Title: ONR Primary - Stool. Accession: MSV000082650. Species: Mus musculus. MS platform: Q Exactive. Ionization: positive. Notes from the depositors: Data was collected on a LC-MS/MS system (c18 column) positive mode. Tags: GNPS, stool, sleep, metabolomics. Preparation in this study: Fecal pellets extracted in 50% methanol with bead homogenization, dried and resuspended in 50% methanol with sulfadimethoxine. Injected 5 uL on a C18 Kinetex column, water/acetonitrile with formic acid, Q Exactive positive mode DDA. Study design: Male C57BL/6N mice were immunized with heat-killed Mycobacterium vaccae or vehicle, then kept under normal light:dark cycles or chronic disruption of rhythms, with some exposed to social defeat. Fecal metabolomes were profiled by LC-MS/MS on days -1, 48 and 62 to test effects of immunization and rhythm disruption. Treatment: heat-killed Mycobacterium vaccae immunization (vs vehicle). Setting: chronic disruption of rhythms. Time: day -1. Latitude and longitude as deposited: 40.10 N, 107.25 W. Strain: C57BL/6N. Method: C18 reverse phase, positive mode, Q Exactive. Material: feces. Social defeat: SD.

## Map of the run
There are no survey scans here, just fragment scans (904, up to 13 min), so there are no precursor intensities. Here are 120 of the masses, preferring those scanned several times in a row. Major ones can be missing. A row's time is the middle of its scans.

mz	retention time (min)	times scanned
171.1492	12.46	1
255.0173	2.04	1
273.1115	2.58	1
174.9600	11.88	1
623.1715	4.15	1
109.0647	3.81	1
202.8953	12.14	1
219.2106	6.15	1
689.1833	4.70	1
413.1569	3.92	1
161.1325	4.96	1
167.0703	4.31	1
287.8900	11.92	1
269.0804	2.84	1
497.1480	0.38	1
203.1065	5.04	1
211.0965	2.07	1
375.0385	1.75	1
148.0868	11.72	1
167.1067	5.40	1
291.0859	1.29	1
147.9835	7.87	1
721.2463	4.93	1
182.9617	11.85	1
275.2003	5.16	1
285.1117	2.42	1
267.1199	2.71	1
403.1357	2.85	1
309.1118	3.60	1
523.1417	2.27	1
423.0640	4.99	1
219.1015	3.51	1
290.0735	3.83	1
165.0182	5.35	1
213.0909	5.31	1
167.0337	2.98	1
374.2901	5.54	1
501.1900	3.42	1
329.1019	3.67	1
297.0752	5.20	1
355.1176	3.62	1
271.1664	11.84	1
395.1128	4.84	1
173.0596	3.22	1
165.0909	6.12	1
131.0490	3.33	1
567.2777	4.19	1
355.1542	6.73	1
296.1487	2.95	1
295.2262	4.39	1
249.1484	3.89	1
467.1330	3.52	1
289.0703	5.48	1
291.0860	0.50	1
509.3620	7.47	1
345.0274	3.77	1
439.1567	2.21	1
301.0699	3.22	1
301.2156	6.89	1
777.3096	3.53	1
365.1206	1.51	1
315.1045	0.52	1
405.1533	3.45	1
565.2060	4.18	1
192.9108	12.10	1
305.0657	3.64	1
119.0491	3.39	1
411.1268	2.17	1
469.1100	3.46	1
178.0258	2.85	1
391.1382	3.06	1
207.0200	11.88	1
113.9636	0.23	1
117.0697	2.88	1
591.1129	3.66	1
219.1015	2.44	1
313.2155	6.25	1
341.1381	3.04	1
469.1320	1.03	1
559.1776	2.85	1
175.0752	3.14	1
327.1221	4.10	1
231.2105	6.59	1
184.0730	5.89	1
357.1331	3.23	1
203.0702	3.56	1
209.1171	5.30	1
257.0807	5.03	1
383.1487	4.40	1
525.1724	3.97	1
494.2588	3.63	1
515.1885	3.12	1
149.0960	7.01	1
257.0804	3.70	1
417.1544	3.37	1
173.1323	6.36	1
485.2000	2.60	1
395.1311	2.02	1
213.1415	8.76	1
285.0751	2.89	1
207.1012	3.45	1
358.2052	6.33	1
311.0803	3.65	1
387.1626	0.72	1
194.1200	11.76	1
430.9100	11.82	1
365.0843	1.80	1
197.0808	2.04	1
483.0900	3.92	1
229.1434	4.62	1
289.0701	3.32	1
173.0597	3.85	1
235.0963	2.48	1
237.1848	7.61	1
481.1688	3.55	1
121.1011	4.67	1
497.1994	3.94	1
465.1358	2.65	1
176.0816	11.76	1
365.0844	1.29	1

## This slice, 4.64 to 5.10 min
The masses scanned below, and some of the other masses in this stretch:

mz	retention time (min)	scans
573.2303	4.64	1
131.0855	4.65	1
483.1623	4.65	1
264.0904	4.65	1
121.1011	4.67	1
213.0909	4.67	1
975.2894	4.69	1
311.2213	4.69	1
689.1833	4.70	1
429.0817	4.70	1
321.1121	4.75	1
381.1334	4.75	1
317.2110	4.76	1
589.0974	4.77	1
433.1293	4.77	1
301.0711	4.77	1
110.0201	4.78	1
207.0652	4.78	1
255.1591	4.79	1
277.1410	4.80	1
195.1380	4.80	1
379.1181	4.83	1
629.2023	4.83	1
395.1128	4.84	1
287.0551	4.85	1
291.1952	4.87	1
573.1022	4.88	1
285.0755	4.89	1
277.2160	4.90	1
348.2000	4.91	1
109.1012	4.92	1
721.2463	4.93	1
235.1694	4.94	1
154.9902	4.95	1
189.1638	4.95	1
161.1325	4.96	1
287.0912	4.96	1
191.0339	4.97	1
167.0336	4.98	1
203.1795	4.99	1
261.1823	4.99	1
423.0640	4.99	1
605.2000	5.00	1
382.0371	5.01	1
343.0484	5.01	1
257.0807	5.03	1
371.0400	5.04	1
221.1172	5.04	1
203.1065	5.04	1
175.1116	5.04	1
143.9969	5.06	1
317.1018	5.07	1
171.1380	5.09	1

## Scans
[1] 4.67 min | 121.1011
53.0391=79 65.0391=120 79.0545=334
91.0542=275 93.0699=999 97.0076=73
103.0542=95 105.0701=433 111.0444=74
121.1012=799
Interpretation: The ion is C9H13+. Confidence 1.00.
Fragment ions:
121.1012: precursor
105.0701: C8H9+
93.0699: C7H9+
91.0542: C7H7+
79.0545: C6H7+
65.0391: C5H5+
53.0391: C4H5+

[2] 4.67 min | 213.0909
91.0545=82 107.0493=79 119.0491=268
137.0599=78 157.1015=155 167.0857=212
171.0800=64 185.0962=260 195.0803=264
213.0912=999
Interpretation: The ion is C14H13O2+. Confidence 1.00.
Fragment ions:
213.0912: precursor
195.0803: C14H11O+
185.0962: C13H13O+
171.0800: C12H11O+
167.0857: C13H11+
157.1015: C12H13+
137.0599: C8H9O2+
119.0491: C8H7O+
107.0493: C7H7O+
91.0545: C7H7+

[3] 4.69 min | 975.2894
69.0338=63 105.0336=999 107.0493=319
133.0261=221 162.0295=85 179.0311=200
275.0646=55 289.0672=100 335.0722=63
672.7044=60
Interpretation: Low-mass fragments fit 107.0493 C7H7O+, 69.0338 C4H5O+.

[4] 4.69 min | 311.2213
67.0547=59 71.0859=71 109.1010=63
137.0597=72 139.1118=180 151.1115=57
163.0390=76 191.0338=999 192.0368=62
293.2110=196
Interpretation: Best ion formula, uncertain: C18H31O4+. Another ion of the same compound would help confirm this. Much of the strong signal is not assigned to this ion.

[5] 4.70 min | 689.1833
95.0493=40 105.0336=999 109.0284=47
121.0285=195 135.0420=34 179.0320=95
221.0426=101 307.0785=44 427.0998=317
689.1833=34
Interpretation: Tentative formulas, best first: C34H34NaO14+ 0.32.

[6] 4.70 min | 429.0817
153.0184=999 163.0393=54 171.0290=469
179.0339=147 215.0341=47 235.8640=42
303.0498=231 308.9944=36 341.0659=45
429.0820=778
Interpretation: Best ion formula, uncertain: C21H17O10+. Confidence 0.87.
Fragment ions:
429.0820: precursor
341.0659: C18H13O7+
303.0498: C15H11O7+
215.0341: C12H7O4+
179.0339: C9H7O4+
171.0290: C7H7O5+
163.0393: C9H7O3+
153.0184: C7H5O4+

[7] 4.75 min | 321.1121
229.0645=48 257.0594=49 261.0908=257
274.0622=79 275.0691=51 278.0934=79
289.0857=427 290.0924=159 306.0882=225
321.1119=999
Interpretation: The ion is C20H17O4+. Confidence 1.00.
Fragment ions:
321.1119: precursor
306.0882: C19H14O4+•
289.0857: C19H13O3+
278.0934: C18H14O3+•
274.0622: C18H10O3+•
261.0908: C18H13O2+
229.0645: C17H9O+

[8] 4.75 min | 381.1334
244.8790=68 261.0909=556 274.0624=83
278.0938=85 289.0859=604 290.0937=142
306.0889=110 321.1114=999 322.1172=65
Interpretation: The ion is C22H21O6+. Confidence 0.95.
Fragment ions:
321.1114: C20H17O4+
306.0889: C19H14O4+•
290.0937: C19H14O3+•
289.0859: C19H13O3+
261.0909: C18H13O2+

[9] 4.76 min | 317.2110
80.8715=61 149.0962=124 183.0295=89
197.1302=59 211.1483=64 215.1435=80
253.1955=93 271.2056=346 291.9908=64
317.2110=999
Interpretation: The ion is C20H29O3+. Confidence 1.00.
Fragment ions:
317.2110: precursor
271.2056: C19H27O+
253.1955: C19H25+
215.1435: C15H19O+
211.1483: C16H19+
149.0962: C10H13O+

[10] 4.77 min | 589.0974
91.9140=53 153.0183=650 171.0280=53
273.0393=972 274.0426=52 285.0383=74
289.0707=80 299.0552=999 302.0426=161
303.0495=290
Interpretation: C30H21O13+; most likely C30H20O13 as [M+H]+. No structure assigned. Confidence 0.88.
Fragment ions:
303.0495: C15H11O7+
302.0426: C15H10O7+•
299.0552: C16H11O6+
289.0707: C15H13O6+
285.0383: C15H9O6+
273.0393: C14H9O6+
171.0280: C7H7O5+
153.0183: C7H5O4+

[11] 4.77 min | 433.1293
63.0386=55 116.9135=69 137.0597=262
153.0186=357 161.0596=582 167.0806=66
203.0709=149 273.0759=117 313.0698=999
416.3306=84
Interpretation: Tentative formulas, best first: C25H21O7+ 0.19. Low-mass fragments fit 137.0597 C8H9O2+.

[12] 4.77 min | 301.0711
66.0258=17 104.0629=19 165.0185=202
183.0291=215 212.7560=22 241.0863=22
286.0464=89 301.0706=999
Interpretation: Tentative formulas, best first: C16H13O6+ 0.62. If right, neutral C16H12O6, [M+H]+. Under C16H13O6+: peaks explained: 183.0291 C8H7O5+, 165.0185 C8H5O4+.

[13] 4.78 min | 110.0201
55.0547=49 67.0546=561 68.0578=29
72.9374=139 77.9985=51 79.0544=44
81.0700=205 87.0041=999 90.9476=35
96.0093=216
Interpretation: Likely inorganic or metal-containing ion. This scan alone may not settle the call. Confidence 0.90.

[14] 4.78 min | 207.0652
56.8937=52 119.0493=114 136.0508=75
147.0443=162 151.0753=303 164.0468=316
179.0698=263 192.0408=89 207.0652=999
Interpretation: The ion is C11H11O4+. Confidence 1.00.
Fragment ions:
207.0652: precursor
192.0408: C10H8O4+•
179.0698: C10H11O3+
164.0468: C9H8O3+•
151.0753: C9H11O2+
147.0443: C9H7O2+
119.0493: C8H7O+

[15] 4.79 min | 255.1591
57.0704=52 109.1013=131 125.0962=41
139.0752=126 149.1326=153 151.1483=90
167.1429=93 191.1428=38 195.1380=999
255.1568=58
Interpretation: C14H23O4+; most likely C14H22O4 as [M+H]+. No structure assigned. Confidence 0.90.
Fragment ions:
255.1568: precursor
195.1380: C12H19O2+
167.1429: C11H19O+
151.1483: C11H19+
149.1326: C11H17+
139.0752: C8H11O2+
125.0962: C8H13O+
109.1013: C8H13+
57.0704: C4H9+

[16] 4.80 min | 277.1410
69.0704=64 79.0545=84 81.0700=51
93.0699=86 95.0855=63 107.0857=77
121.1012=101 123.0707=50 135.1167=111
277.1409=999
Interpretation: Appears at about the same time as scan 15, and the two masses fit one molecule, C14H22O4, as [M+H]+ there and [M+Na]+ here. That would make the ion C14H22NaO4+.
Fragment ions:
277.1409: precursor
135.1167: C10H15+
121.1012: C9H13+
107.0857: C8H11+
95.0855: C7H11+
93.0699: C7H9+
81.0700: C6H9+
79.0545: C6H7+
69.0704: C5H9+

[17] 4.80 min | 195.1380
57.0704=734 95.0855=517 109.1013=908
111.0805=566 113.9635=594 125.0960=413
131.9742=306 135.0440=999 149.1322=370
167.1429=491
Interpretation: C12H19O2+; most likely C12H18O2 as [M+H]+. No structure assigned. Confidence 0.72.
Fragment ions:
167.1429: C11H19O+
149.1322: C11H17+
125.0960: C8H13O+
111.0805: C7H11O+
109.1013: C8H13+
95.0855: C7H11+
57.0704: C4H9+

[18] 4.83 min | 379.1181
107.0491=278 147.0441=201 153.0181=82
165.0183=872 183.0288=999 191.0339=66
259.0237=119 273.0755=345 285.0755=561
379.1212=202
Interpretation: C22H19O6+; most likely C22H18O6 as [M+H]+. No structure assigned. Confidence 1.00.
Fragment ions:
379.1212: precursor
285.0755: C16H13O5+
273.0755: C15H13O5+
259.0237: C13H7O6+
191.0339: C10H7O4+
183.0288: C8H7O5+
165.0183: C8H5O4+
153.0181: C7H5O4+
147.0441: C9H7O2+
107.0491: C7H7O+
Chance of each structure for C22H18O6 [M+H]+:
Phelligrin A, O=C1CC(c2ccc(O)cc2)Oc2cc(O)c(Cc3ccccc3O)c(O)c21 13%
O=C1CC(c2ccc(O)cc2)Oc2c(Cc3ccccc3O)c(O)cc(O)c21 (in silico) 4%
not listed 83%

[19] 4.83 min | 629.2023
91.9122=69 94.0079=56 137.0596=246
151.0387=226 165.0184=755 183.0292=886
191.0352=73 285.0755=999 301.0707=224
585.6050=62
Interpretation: Tentative formulas, best first: C36H29N4O7+ 0.10.

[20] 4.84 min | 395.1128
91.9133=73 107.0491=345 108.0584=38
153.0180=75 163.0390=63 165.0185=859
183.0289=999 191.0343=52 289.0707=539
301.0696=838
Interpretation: [M+H]+ of C22H18O7; a weak lead is O=C1CC(c2ccc(O)c(O)c2)Oc2cc(O)c(Cc3ccccc3O)c(O)c21 or something close to it. Confidence 0.51. Likely class: Diarylheptanoids.
Fragment ions:
301.0696: C16H13O6+
289.0707: C15H13O6+
191.0343: C10H7O4+
183.0289: C8H7O5+
165.0185: C8H5O4+
163.0390: C9H7O3+
153.0180: C7H5O4+
107.0491: C7H7O+
Chance of each structure for C22H18O7 [M+H]+:
O=C1CC(c2ccc(O)c(O)c2)Oc2cc(O)c(Cc3ccccc3O)c(O)c21 38%
not listed 62%

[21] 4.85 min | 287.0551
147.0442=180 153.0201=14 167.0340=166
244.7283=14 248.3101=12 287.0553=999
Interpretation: The ion is C15H11O6+. Confidence 0.97.
Fragment ions:
287.0553: precursor
167.0340: C8H7O4+
147.0442: C9H7O2+

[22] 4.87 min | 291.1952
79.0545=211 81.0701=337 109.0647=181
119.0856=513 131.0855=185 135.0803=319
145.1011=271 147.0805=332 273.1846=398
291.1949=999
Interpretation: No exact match. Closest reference: FA 18:4;O ([M+H]+ 293.2111), shifted by -2.0157 (-H2). Ion C18H27O3+, neutral C18H26O3. Reads as two fewer hydrogens (one more ring or double bond). The scaffold is a hypothesis.
Fragment ions:
291.1949: precursor
273.1846: C18H25O2+
147.0805: C10H11O+
145.1011: C11H13+
135.0803: C9H11O+
131.0855: C10H11+
119.0856: C9H11+
109.0647: C7H9O+
81.0701: C6H9+
79.0545: C6H7+

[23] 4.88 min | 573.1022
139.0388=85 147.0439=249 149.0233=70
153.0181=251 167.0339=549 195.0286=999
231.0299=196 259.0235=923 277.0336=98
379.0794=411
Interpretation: Best ion formula, uncertain: C30H21O12+. Confidence 0.77.
Fragment ions:
277.0336: C13H9O7+
259.0235: C13H7O6+
195.0286: C9H7O5+
167.0339: C8H7O4+
153.0181: C7H5O4+
149.0233: C8H5O3+
147.0439: C9H7O2+
139.0388: C7H7O3+

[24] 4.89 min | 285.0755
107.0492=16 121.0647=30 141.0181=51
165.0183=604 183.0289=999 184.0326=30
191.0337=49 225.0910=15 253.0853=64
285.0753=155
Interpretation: The ion is C16H13O5+. Confidence 1.00.
Fragment ions:
285.0753: precursor
191.0337: C10H7O4+
183.0289: C8H7O5+
165.0183: C8H5O4+
141.0181: C6H5O4+

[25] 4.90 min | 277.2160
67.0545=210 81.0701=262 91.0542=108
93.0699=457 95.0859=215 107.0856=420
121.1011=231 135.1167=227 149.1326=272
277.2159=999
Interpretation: The ion is C18H29O2+. Confidence 1.00. Likely class: Fatty Acyls.
Fragment ions:
277.2159: precursor
149.1326: C11H17+
135.1167: C10H15+
121.1011: C9H13+
107.0856: C8H11+
95.0859: C7H11+
93.0699: C7H9+
91.0542: C7H7+
81.0701: C6H9+
67.0545: C5H7+

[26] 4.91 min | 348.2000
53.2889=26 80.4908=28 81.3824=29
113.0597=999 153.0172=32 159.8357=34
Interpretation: Tentatively Tetraethylene glycol dimethacrylate, C=C(C)C(=O)OCCOCCOCCOCCOC(=O)C(=C)C (C16H26O7, [M+NH4]+). This scan alone may not settle the call. Confidence 0.59.
Fragment ions:
113.0597: C6H9O2+
Chance of each structure for C16H26O7 [M+NH4]+:
Tetraethylene glycol dimethacrylate, C=C(C)C(=O)OCCOCCOCCOCCOC(=O)C(=C)C 59%
not listed 41%

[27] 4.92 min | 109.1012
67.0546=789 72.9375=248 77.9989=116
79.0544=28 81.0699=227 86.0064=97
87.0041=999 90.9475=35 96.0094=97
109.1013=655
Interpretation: The ion is C8H13+. This scan alone may not settle the call.

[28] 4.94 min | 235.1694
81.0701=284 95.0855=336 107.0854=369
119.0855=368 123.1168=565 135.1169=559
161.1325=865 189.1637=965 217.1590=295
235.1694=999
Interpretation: The ion is C15H23O2+. Possibly formed in the source. Confidence 1.00.
Fragment ions:
235.1694: precursor
217.1590: C15H21O+
189.1637: C14H21+
161.1325: C12H17+
135.1169: C10H15+
123.1168: C9H15+
119.0855: C9H11+
107.0854: C8H11+
95.0855: C7H11+
81.0701: C6H9+

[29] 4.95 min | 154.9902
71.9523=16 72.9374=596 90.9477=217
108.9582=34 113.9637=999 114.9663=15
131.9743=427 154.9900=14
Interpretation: Likely inorganic or metal-containing ion. Confidence 0.80.

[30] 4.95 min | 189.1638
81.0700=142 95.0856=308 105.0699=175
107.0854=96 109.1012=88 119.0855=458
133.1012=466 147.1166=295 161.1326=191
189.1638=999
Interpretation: The ion is C14H21+. Confidence 1.00.
Fragment ions:
189.1638: precursor
161.1326: C12H17+
147.1166: C11H15+
133.1012: C10H13+
119.0855: C9H11+
109.1012: C8H13+
107.0854: C8H11+
105.0699: C8H9+
95.0856: C7H11+
81.0700: C6H9+

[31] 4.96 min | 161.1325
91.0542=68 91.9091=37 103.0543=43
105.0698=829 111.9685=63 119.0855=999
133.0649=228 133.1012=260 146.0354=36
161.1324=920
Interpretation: The ion is C12H17+. Confidence 1.00.
Fragment ions:
161.1324: precursor
133.1012: C10H13+
119.0855: C9H11+
105.0698: C8H9+
103.0543: C8H7+
91.0542: C7H7+
Chance of each structure for C12H18O [M+H-H2O]+:
1-ethenyl-2-methyl-5-prop-1-en-2-ylcyclohex-2-en-1-ol, C=CC1(O)CC(C(=C)C)CC=C1C 3%
CC1(C)C2CC=C(C3(O)CC3)C1C2 3%
3-(6,6-dimethyl-2-bicyclo[3.1.1]hept-2-enyl)prop-2-en-1-ol, CC1(C)C2CC=C(C=CCO)C1C2 3%
4,7-dimethyl-2,3,4,4a,5,6-hexahydronaphthalen-2-ol, CC1=CC2=CC(O)CC(C)C2CC1 3%
not listed 88%

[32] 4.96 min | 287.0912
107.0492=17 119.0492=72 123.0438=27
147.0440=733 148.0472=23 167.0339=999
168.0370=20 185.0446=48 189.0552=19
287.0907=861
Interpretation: Sakuranetin, C16H14O5, [M+H]+, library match (level 2). SMILES COc1cc(O)c2c(c1)OC(c1ccc(O)cc1)CC2=O.
Fragment ions:
287.0907: precursor
167.0339: C8H7O4+
147.0440: C9H7O2+
123.0438: C7H7O2+
119.0492: C8H7O+
107.0492: C7H7O+

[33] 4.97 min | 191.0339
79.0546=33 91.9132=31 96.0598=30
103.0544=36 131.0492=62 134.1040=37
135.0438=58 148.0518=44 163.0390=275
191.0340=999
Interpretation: C10H7O4+; most likely C10H6O4 as [M+H]+. No structure assigned. Confidence 0.82.
Fragment ions:
191.0340: precursor
163.0390: C9H7O3+
135.0438: C8H7O2+
103.0544: C8H7+
Chance of each structure for C10H6O4 [M+H]+:
6-hydroxy-4-oxochromene-2-carbaldehyde, O=Cc1cc(=O)c2cc(O)ccc2o1 9%
3-methylchromene-2,6,7-trione, Cc1cc2c(oc1=O)=CC(=O)C(=O)C=2 4%
not listed 87%

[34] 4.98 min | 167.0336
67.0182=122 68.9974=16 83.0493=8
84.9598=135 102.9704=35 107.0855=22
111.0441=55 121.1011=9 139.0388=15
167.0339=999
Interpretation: Best ion formula, uncertain: C8H7O4+. Confidence 0.77.
Fragment ions:
167.0339: precursor
139.0388: C7H7O3+
111.0441: C6H7O2+
83.0493: C5H7O+
68.9974: C3HO2+
67.0182: C4H3O+

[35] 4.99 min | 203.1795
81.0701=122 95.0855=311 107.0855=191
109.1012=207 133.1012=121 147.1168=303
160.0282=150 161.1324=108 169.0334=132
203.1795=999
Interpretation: The ion is C15H23+. Confidence 1.00.
Fragment ions:
203.1795: precursor
161.1324: C12H17+
147.1168: C11H15+
133.1012: C10H13+
109.1012: C8H13+
107.0855: C8H11+
95.0855: C7H11+
81.0701: C6H9+

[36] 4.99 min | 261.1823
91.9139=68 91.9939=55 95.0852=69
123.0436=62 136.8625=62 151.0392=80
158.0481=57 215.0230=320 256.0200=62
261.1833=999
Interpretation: Low-mass fragments fit 95.0852 C7H11+.

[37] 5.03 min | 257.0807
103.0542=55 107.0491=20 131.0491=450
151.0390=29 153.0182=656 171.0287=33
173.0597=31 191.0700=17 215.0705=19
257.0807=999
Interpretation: [M+H]+ of Pinocembrin (C15H12O4); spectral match. O=C1CC(c2ccccc2)Oc2cc(O)cc(O)c21.
Fragment ions:
257.0807: precursor
215.0705: C13H11O3+
191.0700: C11H11O3+
173.0597: C11H9O2+
153.0182: C7H5O4+
151.0390: C8H7O3+
131.0491: C9H7O+
107.0491: C7H7O+
103.0542: C8H7+

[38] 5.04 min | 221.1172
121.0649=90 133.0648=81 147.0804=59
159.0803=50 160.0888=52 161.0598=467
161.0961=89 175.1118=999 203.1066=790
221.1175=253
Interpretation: C13H17O3+; most likely C13H16O3 as [M+H]+. No structure assigned. Confidence 0.99. Likely class: Benzofurans.
Fragment ions:
221.1175: precursor
203.1066: C13H15O2+
175.1118: C12H15O+
161.0961: C11H13O+
161.0598: C10H9O2+
159.0803: C11H11O+
147.0804: C10H11O+
133.0648: C9H9O+
121.0649: C8H9O+
Chance of each structure for C13H16O3 [M+H]+:
8-methoxy-3-propyl-3,4-dihydroisochromen-1-one, CCCC1Cc2cccc(OC)c2C(=O)O1 10%
3-butyl-6-methoxy-3H-2-benzofuran-1-one, CCCCC1OC(=O)c2cc(OC)ccc21 10%
3-butyl-4-methoxy-3H-2-benzofuran-1-one, CCCCC1OC(=O)c2cccc(OC)c21 6%
3,3-diethyl-5-methoxy-2-benzofuran-1-one, CCC1(CC)OC(=O)c2ccc(OC)cc21 5%
3-butyl-5-methoxy-3H-2-benzofuran-1-one, CCCCC1OC(=O)c2ccc(OC)cc21 (in silico) 4%
not listed 65%

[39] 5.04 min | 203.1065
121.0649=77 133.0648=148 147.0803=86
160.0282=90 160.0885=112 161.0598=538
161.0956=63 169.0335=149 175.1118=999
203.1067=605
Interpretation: Elutes with scan 38, and the two masses fit one molecule, C13H16O3, as [M+H]+ there and [M+H-H2O]+ here. So this ion is probably C13H15O2+.
Fragment ions:
203.1067: precursor
175.1118: C12H15O+
161.0956: C11H13O+
161.0598: C10H9O2+
160.0885: C11H12O+•
147.0803: C10H11O+
133.0648: C9H9O+
121.0649: C8H9O+

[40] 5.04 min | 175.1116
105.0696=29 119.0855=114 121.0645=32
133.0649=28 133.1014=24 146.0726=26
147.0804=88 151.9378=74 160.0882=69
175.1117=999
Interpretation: The ion is C12H15O+. Confidence 1.00.
Fragment ions:
175.1117: precursor
160.0882: C11H12O+•
147.0804: C10H11O+
146.0726: C10H10O+•
133.1014: C10H13+
133.0649: C9H9O+
121.0645: C8H9O+
119.0855: C9H11+
105.0696: C8H9+

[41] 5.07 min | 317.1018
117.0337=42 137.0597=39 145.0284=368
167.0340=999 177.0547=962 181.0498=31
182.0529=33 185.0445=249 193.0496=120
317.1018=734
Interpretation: C17H17O6+; most likely C17H16O6 as [M+H]+. No structure assigned. Confidence 0.99.
Fragment ions:
317.1018: precursor
193.0496: C10H9O4+
185.0445: C8H9O5+
177.0547: C10H9O3+
167.0340: C8H7O4+
145.0284: C9H5O2+
117.0337: C8H5O+
Chance of each structure for C17H16O6 [M+H]+:
COc1cc(O)c(C(=O)C=Cc2ccc(O)c(OC)c2)c(O)c1 10%
Eriodictyol 7,3'-dimethyl ether, COc1cc(O)c2c(c1)OC(c1ccc(O)c(OC)c1)CC2=O 8%
not listed 82%

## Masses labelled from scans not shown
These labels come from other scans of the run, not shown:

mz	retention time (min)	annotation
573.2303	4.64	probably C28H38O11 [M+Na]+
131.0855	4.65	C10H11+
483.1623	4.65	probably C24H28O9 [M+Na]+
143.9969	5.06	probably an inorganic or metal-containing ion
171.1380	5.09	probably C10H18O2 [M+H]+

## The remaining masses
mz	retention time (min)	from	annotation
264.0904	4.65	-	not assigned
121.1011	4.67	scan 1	C9H13+
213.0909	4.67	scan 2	C14H13O2+
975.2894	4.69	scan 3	not assigned
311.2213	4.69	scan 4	tentatively C18H31O4+ (the spectrum may be mixed)
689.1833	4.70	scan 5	not assigned
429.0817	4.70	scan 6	tentatively C21H17O10+
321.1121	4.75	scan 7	C20H17O4+
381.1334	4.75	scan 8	C22H21O6+
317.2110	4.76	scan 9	C20H29O3+
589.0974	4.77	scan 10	probably C30H20O13 [M+H]+
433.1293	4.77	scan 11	not assigned
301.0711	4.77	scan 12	not assigned
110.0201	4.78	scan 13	probably an inorganic or metal-containing ion
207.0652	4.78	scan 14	C11H11O4+
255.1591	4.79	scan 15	probably C14H22O4 [M+H]+
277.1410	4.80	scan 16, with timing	probably [M+Na]+ of the molecule that gives 255.1591 (C14H22O4)
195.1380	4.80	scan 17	probably C12H18O2 [M+H]+
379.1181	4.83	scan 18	probably C22H18O6 [M+H]+
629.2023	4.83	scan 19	not assigned
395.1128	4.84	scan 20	tentatively O=C1CC(c2ccc(O)c(O)c2)Oc2cc(O)c(Cc3ccccc3O)c(O)c21 or an isomer, C22H18O7 [M+H]+
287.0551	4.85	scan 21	C15H11O6+
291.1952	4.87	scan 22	probably C18H26O3 [M+H]+
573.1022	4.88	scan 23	tentatively C30H21O12+
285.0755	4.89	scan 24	C16H13O5+
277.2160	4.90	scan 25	C18H29O2+
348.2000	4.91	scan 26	tentatively Tetraethylene glycol dimethacrylate, C16H26O7 [M+NH4]+, usually a lab contaminant
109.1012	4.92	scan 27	probably C8H13+
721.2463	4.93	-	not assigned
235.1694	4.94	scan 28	C15H23O2+
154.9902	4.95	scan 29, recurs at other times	probably an inorganic or metal-containing ion (perhaps background, or a peak's tail)
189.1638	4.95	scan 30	C14H21+
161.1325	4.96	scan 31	C12H17+
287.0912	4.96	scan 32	putatively Sakuranetin, C16H14O5 [M+H]+
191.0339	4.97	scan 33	probably C10H6O4 [M+H]+
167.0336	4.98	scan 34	tentatively C8H7O4+
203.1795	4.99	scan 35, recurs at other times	C15H23+ (perhaps background, or a peak's tail)
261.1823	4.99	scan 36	not assigned
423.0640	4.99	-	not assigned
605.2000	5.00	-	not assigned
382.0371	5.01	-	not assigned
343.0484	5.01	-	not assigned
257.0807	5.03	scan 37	putatively Pinocembrin, C15H12O4 [M+H]+
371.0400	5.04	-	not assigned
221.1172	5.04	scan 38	probably C13H16O3 [M+H]+
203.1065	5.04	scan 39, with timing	probably [M+H-H2O]+ of the molecule that gives 221.1172 (C13H16O3)
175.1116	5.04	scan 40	C12H15O+
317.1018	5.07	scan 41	probably C17H16O6 [M+H]+

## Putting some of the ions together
- At 4.79 min, 2 masses probably come from one molecule, C14H22O4: 255.1591 [M+H]+ and 277.1410 [M+Na]+.
- At 5.04 min, 2 masses probably come from one molecule, C13H16O3: 221.1172 [M+H]+ and 203.1065 [M+H-H2O]+.